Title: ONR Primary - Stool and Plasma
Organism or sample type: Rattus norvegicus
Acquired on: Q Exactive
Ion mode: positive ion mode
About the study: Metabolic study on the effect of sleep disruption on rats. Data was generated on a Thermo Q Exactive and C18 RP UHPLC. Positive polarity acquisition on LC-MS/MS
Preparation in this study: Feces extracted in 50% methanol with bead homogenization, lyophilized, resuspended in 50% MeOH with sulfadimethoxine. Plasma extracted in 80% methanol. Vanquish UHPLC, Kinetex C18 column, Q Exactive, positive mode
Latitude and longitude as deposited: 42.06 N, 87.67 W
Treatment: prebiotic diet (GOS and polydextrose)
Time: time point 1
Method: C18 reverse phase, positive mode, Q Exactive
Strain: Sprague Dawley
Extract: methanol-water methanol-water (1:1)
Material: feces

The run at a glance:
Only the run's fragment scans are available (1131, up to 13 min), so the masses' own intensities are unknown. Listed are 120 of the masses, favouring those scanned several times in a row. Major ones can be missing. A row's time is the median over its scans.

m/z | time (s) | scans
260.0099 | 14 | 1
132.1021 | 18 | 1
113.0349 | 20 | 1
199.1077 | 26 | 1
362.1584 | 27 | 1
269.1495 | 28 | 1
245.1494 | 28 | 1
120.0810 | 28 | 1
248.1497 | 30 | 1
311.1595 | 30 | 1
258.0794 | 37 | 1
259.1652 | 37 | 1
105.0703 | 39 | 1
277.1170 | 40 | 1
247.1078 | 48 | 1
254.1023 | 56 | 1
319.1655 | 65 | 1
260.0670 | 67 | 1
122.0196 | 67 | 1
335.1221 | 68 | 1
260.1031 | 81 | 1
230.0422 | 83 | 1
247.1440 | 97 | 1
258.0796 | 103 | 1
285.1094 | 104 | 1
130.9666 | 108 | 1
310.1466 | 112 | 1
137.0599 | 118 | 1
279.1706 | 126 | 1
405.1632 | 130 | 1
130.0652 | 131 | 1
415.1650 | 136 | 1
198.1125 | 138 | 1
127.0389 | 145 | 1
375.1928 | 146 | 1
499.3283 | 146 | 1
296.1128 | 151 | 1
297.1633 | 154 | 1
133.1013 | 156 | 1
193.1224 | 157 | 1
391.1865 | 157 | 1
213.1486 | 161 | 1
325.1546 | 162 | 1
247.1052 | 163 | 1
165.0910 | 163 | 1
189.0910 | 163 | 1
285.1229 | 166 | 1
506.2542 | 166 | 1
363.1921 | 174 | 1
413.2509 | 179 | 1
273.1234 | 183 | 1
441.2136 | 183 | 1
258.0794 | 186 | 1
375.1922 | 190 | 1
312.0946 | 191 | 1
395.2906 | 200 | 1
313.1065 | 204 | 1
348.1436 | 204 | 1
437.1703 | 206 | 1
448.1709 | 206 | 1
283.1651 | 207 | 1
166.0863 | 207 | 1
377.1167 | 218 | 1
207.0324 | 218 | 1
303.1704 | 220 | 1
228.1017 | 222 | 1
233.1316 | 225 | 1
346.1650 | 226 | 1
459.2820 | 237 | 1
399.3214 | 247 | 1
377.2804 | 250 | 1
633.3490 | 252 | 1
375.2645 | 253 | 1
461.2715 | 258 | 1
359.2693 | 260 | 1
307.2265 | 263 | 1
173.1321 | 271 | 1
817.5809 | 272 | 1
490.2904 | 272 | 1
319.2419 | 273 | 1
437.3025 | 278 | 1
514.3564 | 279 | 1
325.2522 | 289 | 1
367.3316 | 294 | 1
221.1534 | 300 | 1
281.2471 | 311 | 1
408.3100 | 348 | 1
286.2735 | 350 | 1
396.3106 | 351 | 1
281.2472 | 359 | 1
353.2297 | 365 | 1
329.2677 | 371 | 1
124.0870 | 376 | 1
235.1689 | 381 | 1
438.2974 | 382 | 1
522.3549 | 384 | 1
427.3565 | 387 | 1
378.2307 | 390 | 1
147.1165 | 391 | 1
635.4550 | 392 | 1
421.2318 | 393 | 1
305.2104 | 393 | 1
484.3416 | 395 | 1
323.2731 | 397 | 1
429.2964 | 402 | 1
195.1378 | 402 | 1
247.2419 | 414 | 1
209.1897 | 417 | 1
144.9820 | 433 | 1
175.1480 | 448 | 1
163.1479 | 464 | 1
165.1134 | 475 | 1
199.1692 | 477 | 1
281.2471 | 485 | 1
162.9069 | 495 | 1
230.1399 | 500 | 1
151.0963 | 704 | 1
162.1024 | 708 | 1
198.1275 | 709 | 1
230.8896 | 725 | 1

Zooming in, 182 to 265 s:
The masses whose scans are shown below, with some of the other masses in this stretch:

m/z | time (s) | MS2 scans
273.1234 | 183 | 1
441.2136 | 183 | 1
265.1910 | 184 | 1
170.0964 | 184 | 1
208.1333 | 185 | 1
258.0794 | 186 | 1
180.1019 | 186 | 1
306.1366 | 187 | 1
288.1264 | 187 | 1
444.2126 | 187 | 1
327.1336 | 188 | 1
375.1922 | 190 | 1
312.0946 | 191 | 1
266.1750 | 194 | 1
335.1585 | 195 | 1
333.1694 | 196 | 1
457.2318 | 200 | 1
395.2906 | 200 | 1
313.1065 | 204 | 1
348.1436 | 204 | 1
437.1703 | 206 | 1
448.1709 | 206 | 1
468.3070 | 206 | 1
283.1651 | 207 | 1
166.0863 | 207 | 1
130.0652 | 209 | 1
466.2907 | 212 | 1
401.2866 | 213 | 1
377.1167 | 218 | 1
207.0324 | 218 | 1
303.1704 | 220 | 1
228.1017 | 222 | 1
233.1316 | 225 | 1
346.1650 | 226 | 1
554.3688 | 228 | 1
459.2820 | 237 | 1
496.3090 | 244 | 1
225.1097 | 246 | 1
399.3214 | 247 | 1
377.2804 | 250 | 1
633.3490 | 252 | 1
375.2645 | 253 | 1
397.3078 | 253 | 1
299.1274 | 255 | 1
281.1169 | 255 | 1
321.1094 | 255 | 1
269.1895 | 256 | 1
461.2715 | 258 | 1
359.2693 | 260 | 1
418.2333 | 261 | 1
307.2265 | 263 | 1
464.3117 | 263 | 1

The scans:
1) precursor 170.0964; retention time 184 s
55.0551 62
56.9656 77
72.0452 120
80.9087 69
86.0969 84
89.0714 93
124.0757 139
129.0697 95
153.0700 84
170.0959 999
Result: Ion formula probably C12H12N+. May be an in-source fragment.

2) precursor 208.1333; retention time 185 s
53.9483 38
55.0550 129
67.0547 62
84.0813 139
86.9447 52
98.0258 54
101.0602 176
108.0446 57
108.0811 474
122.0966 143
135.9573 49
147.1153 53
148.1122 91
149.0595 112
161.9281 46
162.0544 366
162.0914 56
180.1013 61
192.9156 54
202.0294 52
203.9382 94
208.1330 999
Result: The ion is C12H18NO2+.
Fragment ions:
  55.0550 C4H7+
  67.0547 C5H7+
  84.0813 C5H10N+
  101.0602 C5H9O2+
  108.0446 C6H6NO+
  108.0811 C7H10N+
  122.0966 C8H12N+ loss of C4H6O2
  148.1122 C10H14N+ loss of C2H4O2
  149.0595 C9H9O2+ loss of C3H9N
  162.0914 C10H12NO+ loss of C2H6O
  180.1013 C10H14NO2+ loss of C2H4
  208.1330 C12H18NO2+ (precursor)

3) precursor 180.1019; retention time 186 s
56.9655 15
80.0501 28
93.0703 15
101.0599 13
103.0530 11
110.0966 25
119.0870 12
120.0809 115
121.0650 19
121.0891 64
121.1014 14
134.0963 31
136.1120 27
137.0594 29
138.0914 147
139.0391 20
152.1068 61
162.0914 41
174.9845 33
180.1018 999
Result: The ion is C10H14NO2+.
Fragment ions:
  80.0501 C5H6N+
  93.0703 C7H9+ loss of C3H5NO2
  101.0599 C5H9O2+ loss of C5H5N
  110.0966 C7H12N+ loss of C3H2O2
  120.0809 C8H10N+ loss of C2H4O2
  121.0650 C8H9O+ loss of C2H5NO
  121.0891 C8H11N+•
  121.1014 C9H13+ loss of CHNO2
  134.0963 C9H12N+ loss of CH2O2
  136.1120 C9H14N+ loss of CO2
  137.0594 C8H9O2+ loss of C2H5N
  138.0914 C8H12NO+ loss of C2H2O
  152.1068 C9H14NO+ loss of CO
  162.0914 C10H12NO+ loss of H2O
  180.1018 C10H14NO2+ (precursor)

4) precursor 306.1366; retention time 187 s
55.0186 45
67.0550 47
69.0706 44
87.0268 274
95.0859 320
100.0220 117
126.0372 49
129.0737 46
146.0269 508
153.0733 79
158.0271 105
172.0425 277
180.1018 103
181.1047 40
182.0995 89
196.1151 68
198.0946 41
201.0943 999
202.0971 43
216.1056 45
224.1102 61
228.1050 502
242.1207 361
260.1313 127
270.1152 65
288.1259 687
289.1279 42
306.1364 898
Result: Ion C13H24NO5S+, likely [M+H]+ of C13H23NO5S; structure open. Class: Carboxylic acids and derivatives.
Fragment ions:
  55.0186 C3H3O+
  67.0550 C5H7+
  69.0706 C5H9+
  87.0268 C4H7S+
  95.0859 C7H11+
  100.0220 C4H6NS+
  126.0372 C6H8NS+
  129.0737 C7H13S+
  146.0269 C5H8NO2S+
  153.0733 C9H13S+
  158.0271 C6H8NO2S+
  172.0425 C7H10NO2S+
  180.1018 C10H14NO2+
  182.0995 C10H16NS+
  196.1151 C11H18NS+
  198.0946 C10H16NOS+
  201.0943 C10H17O2S+
  216.1056 C10H18NO2S+ loss of C3H6O3
  224.1102 C12H18NOS+
  228.1050 C11H18NO2S+ loss of C2H6O3
  242.1207 C12H20NO2S+ loss of CH2O2 + H2O
  260.1313 C12H22NO3S+ loss of CH2O2
  306.1364 C13H24NO5S+ (precursor)

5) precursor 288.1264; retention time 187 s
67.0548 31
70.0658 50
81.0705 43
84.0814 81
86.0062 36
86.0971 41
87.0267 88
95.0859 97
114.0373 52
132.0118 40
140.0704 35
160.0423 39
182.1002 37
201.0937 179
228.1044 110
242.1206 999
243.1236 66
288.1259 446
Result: Elutes with scan 4, and the two masses fit one molecule, C13H23NO5S, as [M+H]+ there and [M+H-H2O]+ here. So this ion is probably C13H22NO4S+.
Fragment ions:
  70.0658 C4H8N+
  81.0705 C6H9+
  84.0814 C5H10N+
  86.0971 C5H12N+
  87.0267 C4H7S+
  95.0859 C7H11+
  114.0373 C5H8NS+
  242.1206 C12H20NO2S+ loss of CH2O2
  288.1259 C13H22NO4S+ (precursor)

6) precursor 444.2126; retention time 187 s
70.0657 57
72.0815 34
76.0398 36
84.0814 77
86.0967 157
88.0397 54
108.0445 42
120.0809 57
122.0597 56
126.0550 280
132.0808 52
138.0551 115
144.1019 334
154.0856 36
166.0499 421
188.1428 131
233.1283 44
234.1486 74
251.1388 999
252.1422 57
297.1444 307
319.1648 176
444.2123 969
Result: Ion C23H30N3O6+, likely [M+H]+ of C23H29N3O6; structure open. Class: Carboxylic acids and derivatives.
Fragment ions:
  70.0657 C4H8N+
  84.0814 C5H10N+
  86.0967 C5H12N+
  88.0397 C3H6NO2+
  108.0445 C6H6NO+
  120.0809 C8H10N+
  122.0597 C7H8NO+
  126.0550 C6H8NO2+
  132.0808 C9H10N+
  138.0551 C7H8NO2+
  144.1019 C7H14NO2+
  166.0499 C8H8NO3+
  233.1283 C13H17N2O2+
  234.1486 C14H20NO2+
  251.1388 C13H19N2O3+
  297.1444 C14H21N2O5+
  319.1648 C17H23N2O4+
  444.2123 C23H30N3O6+ (precursor)

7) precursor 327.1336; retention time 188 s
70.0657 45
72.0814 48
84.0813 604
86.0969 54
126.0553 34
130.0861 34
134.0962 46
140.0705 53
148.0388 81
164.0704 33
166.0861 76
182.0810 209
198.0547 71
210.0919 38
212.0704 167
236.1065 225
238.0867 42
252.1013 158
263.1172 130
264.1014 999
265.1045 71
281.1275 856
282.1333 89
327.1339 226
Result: Ion C18H19N2O4+, likely [M+H]+ of C18H18N2O4; structure open.

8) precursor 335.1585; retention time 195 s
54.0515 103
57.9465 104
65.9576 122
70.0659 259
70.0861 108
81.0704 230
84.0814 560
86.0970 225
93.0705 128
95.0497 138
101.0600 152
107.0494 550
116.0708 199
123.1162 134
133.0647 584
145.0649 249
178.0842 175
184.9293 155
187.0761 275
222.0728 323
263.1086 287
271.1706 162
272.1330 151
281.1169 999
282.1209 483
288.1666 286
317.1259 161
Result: Fragments with one fitting formula: 133.0647 C9H9O+, 116.0708 C5H10NO2+, 107.0494 C7H7O+, 101.0600 C5H9O2+, 95.0497 C6H7O+, 93.0705 C7H9+, 86.0970 C5H12N+, 84.0814 C5H10N+, 81.0704 C6H9+. Often a marker: 86.0970 (leucine or isoleucine immonium), 84.0814 (lysine or pipecolate immonium); isomers are possible. No confident formula. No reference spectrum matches.

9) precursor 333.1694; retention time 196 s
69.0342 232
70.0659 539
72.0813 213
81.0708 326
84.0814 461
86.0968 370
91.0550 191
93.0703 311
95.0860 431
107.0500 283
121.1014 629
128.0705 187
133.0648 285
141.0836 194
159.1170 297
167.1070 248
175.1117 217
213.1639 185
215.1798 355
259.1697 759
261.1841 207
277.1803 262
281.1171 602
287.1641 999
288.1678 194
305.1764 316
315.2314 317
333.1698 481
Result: Precursor loses CO to 305.1764, CH2O2 to 287.1641, C2H2O3 to 259.1697. Fragments with one fitting formula: 159.1170 C12H15+, 128.0705 C6H10NO2+, 121.1014 C9H13+, 95.0860 C7H11+, 93.0703 C7H9+, 91.0550 C7H7+, 86.0968 C5H12N+, 84.0814 C5H10N+, 72.0813 C4H10N+, 69.0342 C4H5O+. Often a marker: 91.0550 (benzyl or tropylium), 86.0968 (leucine or isoleucine immonium), 84.0814 (lysine or pipecolate immonium); isomers are possible. No confident formula. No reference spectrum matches.

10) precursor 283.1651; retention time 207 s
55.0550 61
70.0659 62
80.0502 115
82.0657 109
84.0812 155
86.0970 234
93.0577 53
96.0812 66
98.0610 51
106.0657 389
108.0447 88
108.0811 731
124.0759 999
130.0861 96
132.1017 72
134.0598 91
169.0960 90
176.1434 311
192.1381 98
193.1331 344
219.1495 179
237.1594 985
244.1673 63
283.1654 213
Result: Ion formula probably C14H23N2O4+. Class: Carboxylic acids and derivatives.
Fragment ions:
  55.0550 C4H7+
  70.0659 C4H8N+
  80.0502 C5H6N+
  82.0657 C5H8N+
  84.0812 C5H10N+
  86.0970 C5H12N+
  96.0812 C6H10N+
  98.0610 C5H8NO+
  106.0657 C7H8N+
  108.0447 C6H6NO+
  108.0811 C7H10N+
  124.0759 C7H10NO+
  130.0861 C6H12NO2+
  132.1017 C6H14NO2+
  134.0598 C8H8NO+
  176.1434 C12H18N+
  192.1381 C12H18NO+ loss of C2H5NO3
  193.1331 C11H17N2O+ loss of C3H6O3
  219.1495 C13H19N2O+ loss of CH2O2 + H2O
  237.1594 C13H21N2O2+ loss of CH2O2
  283.1654 C14H23N2O4+ (precursor)

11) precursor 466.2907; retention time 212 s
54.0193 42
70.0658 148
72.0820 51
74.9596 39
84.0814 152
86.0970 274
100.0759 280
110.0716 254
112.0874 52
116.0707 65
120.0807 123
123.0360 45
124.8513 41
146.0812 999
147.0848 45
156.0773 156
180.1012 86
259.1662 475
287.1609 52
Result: Ion formula probably C24H40N3O6+. This ion alone may not settle the call.
Fragment ions:
  70.0658 C4H8N+
  84.0814 C5H10N+
  86.0970 C5H12N+
  100.0759 C5H10NO+
  110.0716 C5H8N3+
  112.0874 C5H10N3+
  116.0707 C5H10NO2+
  120.0807 C8H10N+
  146.0812 C6H12NO3+
  156.0773 C6H10N3O2+
  259.1662 C12H23N2O4+
  287.1609 C13H23N2O5+

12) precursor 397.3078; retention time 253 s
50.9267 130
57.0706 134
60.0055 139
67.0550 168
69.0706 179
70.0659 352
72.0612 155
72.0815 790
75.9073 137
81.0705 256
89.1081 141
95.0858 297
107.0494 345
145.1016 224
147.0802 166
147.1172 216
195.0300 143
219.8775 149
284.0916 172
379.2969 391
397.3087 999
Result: Fragments with one fitting formula: 147.1172 C11H15+, 145.1016 C11H13+, 107.0494 C7H7O+, 95.0858 C7H11+, 81.0705 C6H9+, 69.0706 C5H9+, 57.0706 C4H9+. No confident formula. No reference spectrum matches.

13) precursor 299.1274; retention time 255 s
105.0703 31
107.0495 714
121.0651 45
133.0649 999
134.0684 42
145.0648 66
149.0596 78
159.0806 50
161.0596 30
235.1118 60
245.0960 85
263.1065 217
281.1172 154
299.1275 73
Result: [M+H]+ of Enterolactone (C18H18O4); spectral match. C1OC(=O)C(Cc2cccc(O)c2)C1Cc1cccc(O)c1 Isomers are not excluded. Compound class: Lignans, neolignans and related compounds > Furanoid lignans.
Fragment ions:
  105.0703 C8H9+
  107.0495 C7H7O+
  121.0651 C8H9O+
  133.0649 C9H9O+
  145.0648 C10H9O+
  149.0596 C9H9O2+
  159.0806 C11H11O+
  161.0596 C10H9O2+
  235.1118 C17H15O+ loss of CH2O2 + H2O
  245.0960 C18H13O+ loss of 3 H2O
  263.1065 C18H15O2+ loss of 2 H2O
  281.1172 C18H17O3+ loss of H2O
  299.1275 C18H19O4+ (precursor)

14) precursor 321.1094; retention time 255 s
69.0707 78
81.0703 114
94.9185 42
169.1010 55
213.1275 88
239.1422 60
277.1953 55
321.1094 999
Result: Elutes with scan 13, and together they fit one molecule, C18H18O4, as [M+H]+ there and [M+Na]+ here. [M+Na]+ of C18H18O4, probably Enterolactone, O=C1OCC(Cc2cccc(O)c2)C1Cc1cccc(O)c1. This ion alone may not settle the call.
Fragment ions:
  69.0707 C5H9+
  81.0703 C6H9+
  169.1010 C13H13+
  213.1275 C15H17O+
  321.1094 C18H18NaO4+ (precursor)

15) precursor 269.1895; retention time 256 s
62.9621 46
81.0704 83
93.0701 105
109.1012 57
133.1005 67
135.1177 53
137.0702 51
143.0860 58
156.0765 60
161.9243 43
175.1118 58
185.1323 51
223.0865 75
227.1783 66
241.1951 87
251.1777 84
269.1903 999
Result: Ion formula probably C19H25O+.
Candidates, with the chance of each:
  6-Dehydrotestosterone, CC12CCC(=O)C=C1C=CC1C2CCC2(C)C(O)CCC12 as [M+H-H2O]+, p=0.29
  CC1=C2CCC3C(C=CC4=CC(=O)CCC43C)C2CC1 as [M+H]+ (in silico), p=0.03
  other, p=0.68
Fragment ions:
  81.0704 C6H9+
  93.0701 C7H9+
  109.1012 C8H13+
  133.1005 C10H13+
  135.1177 C10H15+
  143.0860 C11H11+
  175.1118 C12H15O+ loss of C7H10
  185.1323 C14H17+ loss of C5H8O
  241.1951 C18H25+ loss of CO
  269.1903 C19H25O+ (precursor)

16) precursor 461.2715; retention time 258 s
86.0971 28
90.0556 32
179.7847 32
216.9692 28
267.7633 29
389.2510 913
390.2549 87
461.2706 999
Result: Ion C21H42NaO9+, likely [M+Na]+ of C21H42O9; structure open. A better scan would help confirm this.
Candidates for C21H42O9 [M+Na]+, with the chance of each:
  CC(O)COC(C)COC(C)COC(C)COC(C)COC(C)COCCC(=O)O, p=0.17
  CC(O)COC(C)COC(C)COC(C)COC(C)COC(C)COC(C)C(=O)O (in silico), p=0.08
  other, p=0.75
Fragment ions:
  389.2510 C18H38NaO7+ loss of C3H4O2
  461.2706 C21H42NaO9+ (precursor)

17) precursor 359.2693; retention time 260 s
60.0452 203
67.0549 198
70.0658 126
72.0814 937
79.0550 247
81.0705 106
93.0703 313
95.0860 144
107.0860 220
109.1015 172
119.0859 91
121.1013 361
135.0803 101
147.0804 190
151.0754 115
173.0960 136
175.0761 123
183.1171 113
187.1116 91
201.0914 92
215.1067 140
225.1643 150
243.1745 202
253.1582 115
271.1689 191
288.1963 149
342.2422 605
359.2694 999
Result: Ion formula probably C22H35N2O2+.
Fragment ions:
  60.0452 C2H6NO+
  67.0549 C5H7+
  70.0658 C4H8N+
  72.0814 C4H10N+
  79.0550 C6H7+
  81.0705 C6H9+
  93.0703 C7H9+
  95.0860 C7H11+
  107.0860 C8H11+
  109.1015 C8H13+
  119.0859 C9H11+
  121.1013 C9H13+
  135.0803 C9H11O+
  147.0804 C10H11O+
  151.0754 C9H11O2+
  173.0960 C12H13O+
  175.0761 C11H11O2+
  183.1171 C14H15+
  187.1116 C13H15O+
  201.0914 C13H13O2+
  215.1067 C14H15O2+
  225.1643 C17H21+
  243.1745 C17H23O+
  271.1689 C18H23O2+ loss of C4H12N2
  288.1963 C18H26NO2+ loss of C4H9N
  359.2694 C22H35N2O2+ (precursor)

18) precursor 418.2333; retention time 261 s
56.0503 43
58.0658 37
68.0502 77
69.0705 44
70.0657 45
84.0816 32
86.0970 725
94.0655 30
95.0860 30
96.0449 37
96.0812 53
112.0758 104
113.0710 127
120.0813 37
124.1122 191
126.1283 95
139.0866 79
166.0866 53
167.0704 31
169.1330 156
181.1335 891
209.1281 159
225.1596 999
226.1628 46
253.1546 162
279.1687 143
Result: Fragments with one fitting formula: 139.0866 C7H11N2O+, 126.1283 C8H16N+, 124.1122 C8H14N+, 113.0710 C5H9N2O+, 112.0758 C6H10NO+, 96.0812 C6H10N+, 86.0970 C5H12N+, 68.0502 C4H6N+. Often a marker: 86.0970 (leucine or isoleucine immonium); isomers are possible. No confident formula. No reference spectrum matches.

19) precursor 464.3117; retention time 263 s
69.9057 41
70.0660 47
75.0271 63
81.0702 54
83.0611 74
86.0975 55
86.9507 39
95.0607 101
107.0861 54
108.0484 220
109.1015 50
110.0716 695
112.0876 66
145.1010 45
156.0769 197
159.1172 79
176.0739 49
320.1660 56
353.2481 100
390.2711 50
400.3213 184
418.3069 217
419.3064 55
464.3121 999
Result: Precursor loses CH2O2 to 418.3069. Fragments with one fitting formula: 159.1172 C12H15+, 156.0769 C6H10N3O2+, 145.1010 C11H13+, 112.0876 C5H10N3+, 110.0716 C5H8N3+, 109.1015 C8H13+, 107.0861 C8H11+, 95.0607 C5H7N2+, 83.0611 C4H7N2+, 81.0702 C6H9+. Often a marker: 110.0716 (histidine immonium); isomers are possible. No confident formula. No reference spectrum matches.

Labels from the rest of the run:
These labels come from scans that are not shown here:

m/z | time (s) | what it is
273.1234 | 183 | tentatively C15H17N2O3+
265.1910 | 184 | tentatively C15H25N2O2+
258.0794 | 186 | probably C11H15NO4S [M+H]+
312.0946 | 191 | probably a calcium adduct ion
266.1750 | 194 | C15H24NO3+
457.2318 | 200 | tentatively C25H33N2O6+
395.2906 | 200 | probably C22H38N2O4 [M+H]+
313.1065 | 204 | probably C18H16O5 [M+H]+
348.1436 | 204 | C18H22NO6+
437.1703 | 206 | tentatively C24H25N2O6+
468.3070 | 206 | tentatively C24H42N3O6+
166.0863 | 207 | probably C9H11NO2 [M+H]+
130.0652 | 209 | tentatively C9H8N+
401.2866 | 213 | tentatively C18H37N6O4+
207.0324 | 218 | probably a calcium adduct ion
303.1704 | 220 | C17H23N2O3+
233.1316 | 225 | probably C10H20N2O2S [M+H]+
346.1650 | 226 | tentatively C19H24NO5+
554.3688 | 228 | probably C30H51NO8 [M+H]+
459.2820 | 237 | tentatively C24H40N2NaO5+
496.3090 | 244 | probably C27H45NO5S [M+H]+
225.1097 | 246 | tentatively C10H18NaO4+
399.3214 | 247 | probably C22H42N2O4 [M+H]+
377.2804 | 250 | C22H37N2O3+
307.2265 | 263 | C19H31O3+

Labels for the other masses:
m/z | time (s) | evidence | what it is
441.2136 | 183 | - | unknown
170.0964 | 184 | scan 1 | tentatively C12H12N+
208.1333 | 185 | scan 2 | C12H18NO2+
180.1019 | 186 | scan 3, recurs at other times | C10H14NO2+ (perhaps background, or a peak's tail)
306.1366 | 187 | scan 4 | probably C13H23NO5S [M+H]+
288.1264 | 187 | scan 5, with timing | probably [M+H-H2O]+ of the molecule that gives 306.1366 (C13H23NO5S)
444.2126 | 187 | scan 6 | probably C23H29N3O6 [M+H]+
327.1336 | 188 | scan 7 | probably C18H18N2O4 [M+H]+
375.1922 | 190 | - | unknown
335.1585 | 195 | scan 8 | unknown
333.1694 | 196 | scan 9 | unknown
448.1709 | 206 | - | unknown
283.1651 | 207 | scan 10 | tentatively C14H23N2O4+
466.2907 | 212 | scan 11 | tentatively C24H40N3O6+
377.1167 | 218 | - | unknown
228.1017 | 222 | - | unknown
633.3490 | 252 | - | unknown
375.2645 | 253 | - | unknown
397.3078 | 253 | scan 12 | unknown
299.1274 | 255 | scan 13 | putatively Enterolactone, C18H18O4 [M+H]+
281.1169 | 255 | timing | probably [M+H-H2O]+ of the molecule that gives 299.1274 (putatively Enterolactone)
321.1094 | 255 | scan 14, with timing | probably [M+Na]+ of the molecule that gives 299.1274 (putatively Enterolactone)
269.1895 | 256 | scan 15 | tentatively C19H25O+
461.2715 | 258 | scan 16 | probably C21H42O9 [M+Na]+
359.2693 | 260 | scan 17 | tentatively C22H35N2O2+
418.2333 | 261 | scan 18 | unknown
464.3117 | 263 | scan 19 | unknown

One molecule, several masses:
- At 187 s, 2 masses probably come from one molecule, C13H23NO5S: 306.1366 [M+H]+ and 288.1264 [M+H-H2O]+.
- At 255 s, 3 masses probably come from one molecule, putatively Enterolactone (C18H18O4): 299.1274 [M+H]+, 321.1094 [M+Na]+ and 281.1169 [M+H-H2O]+.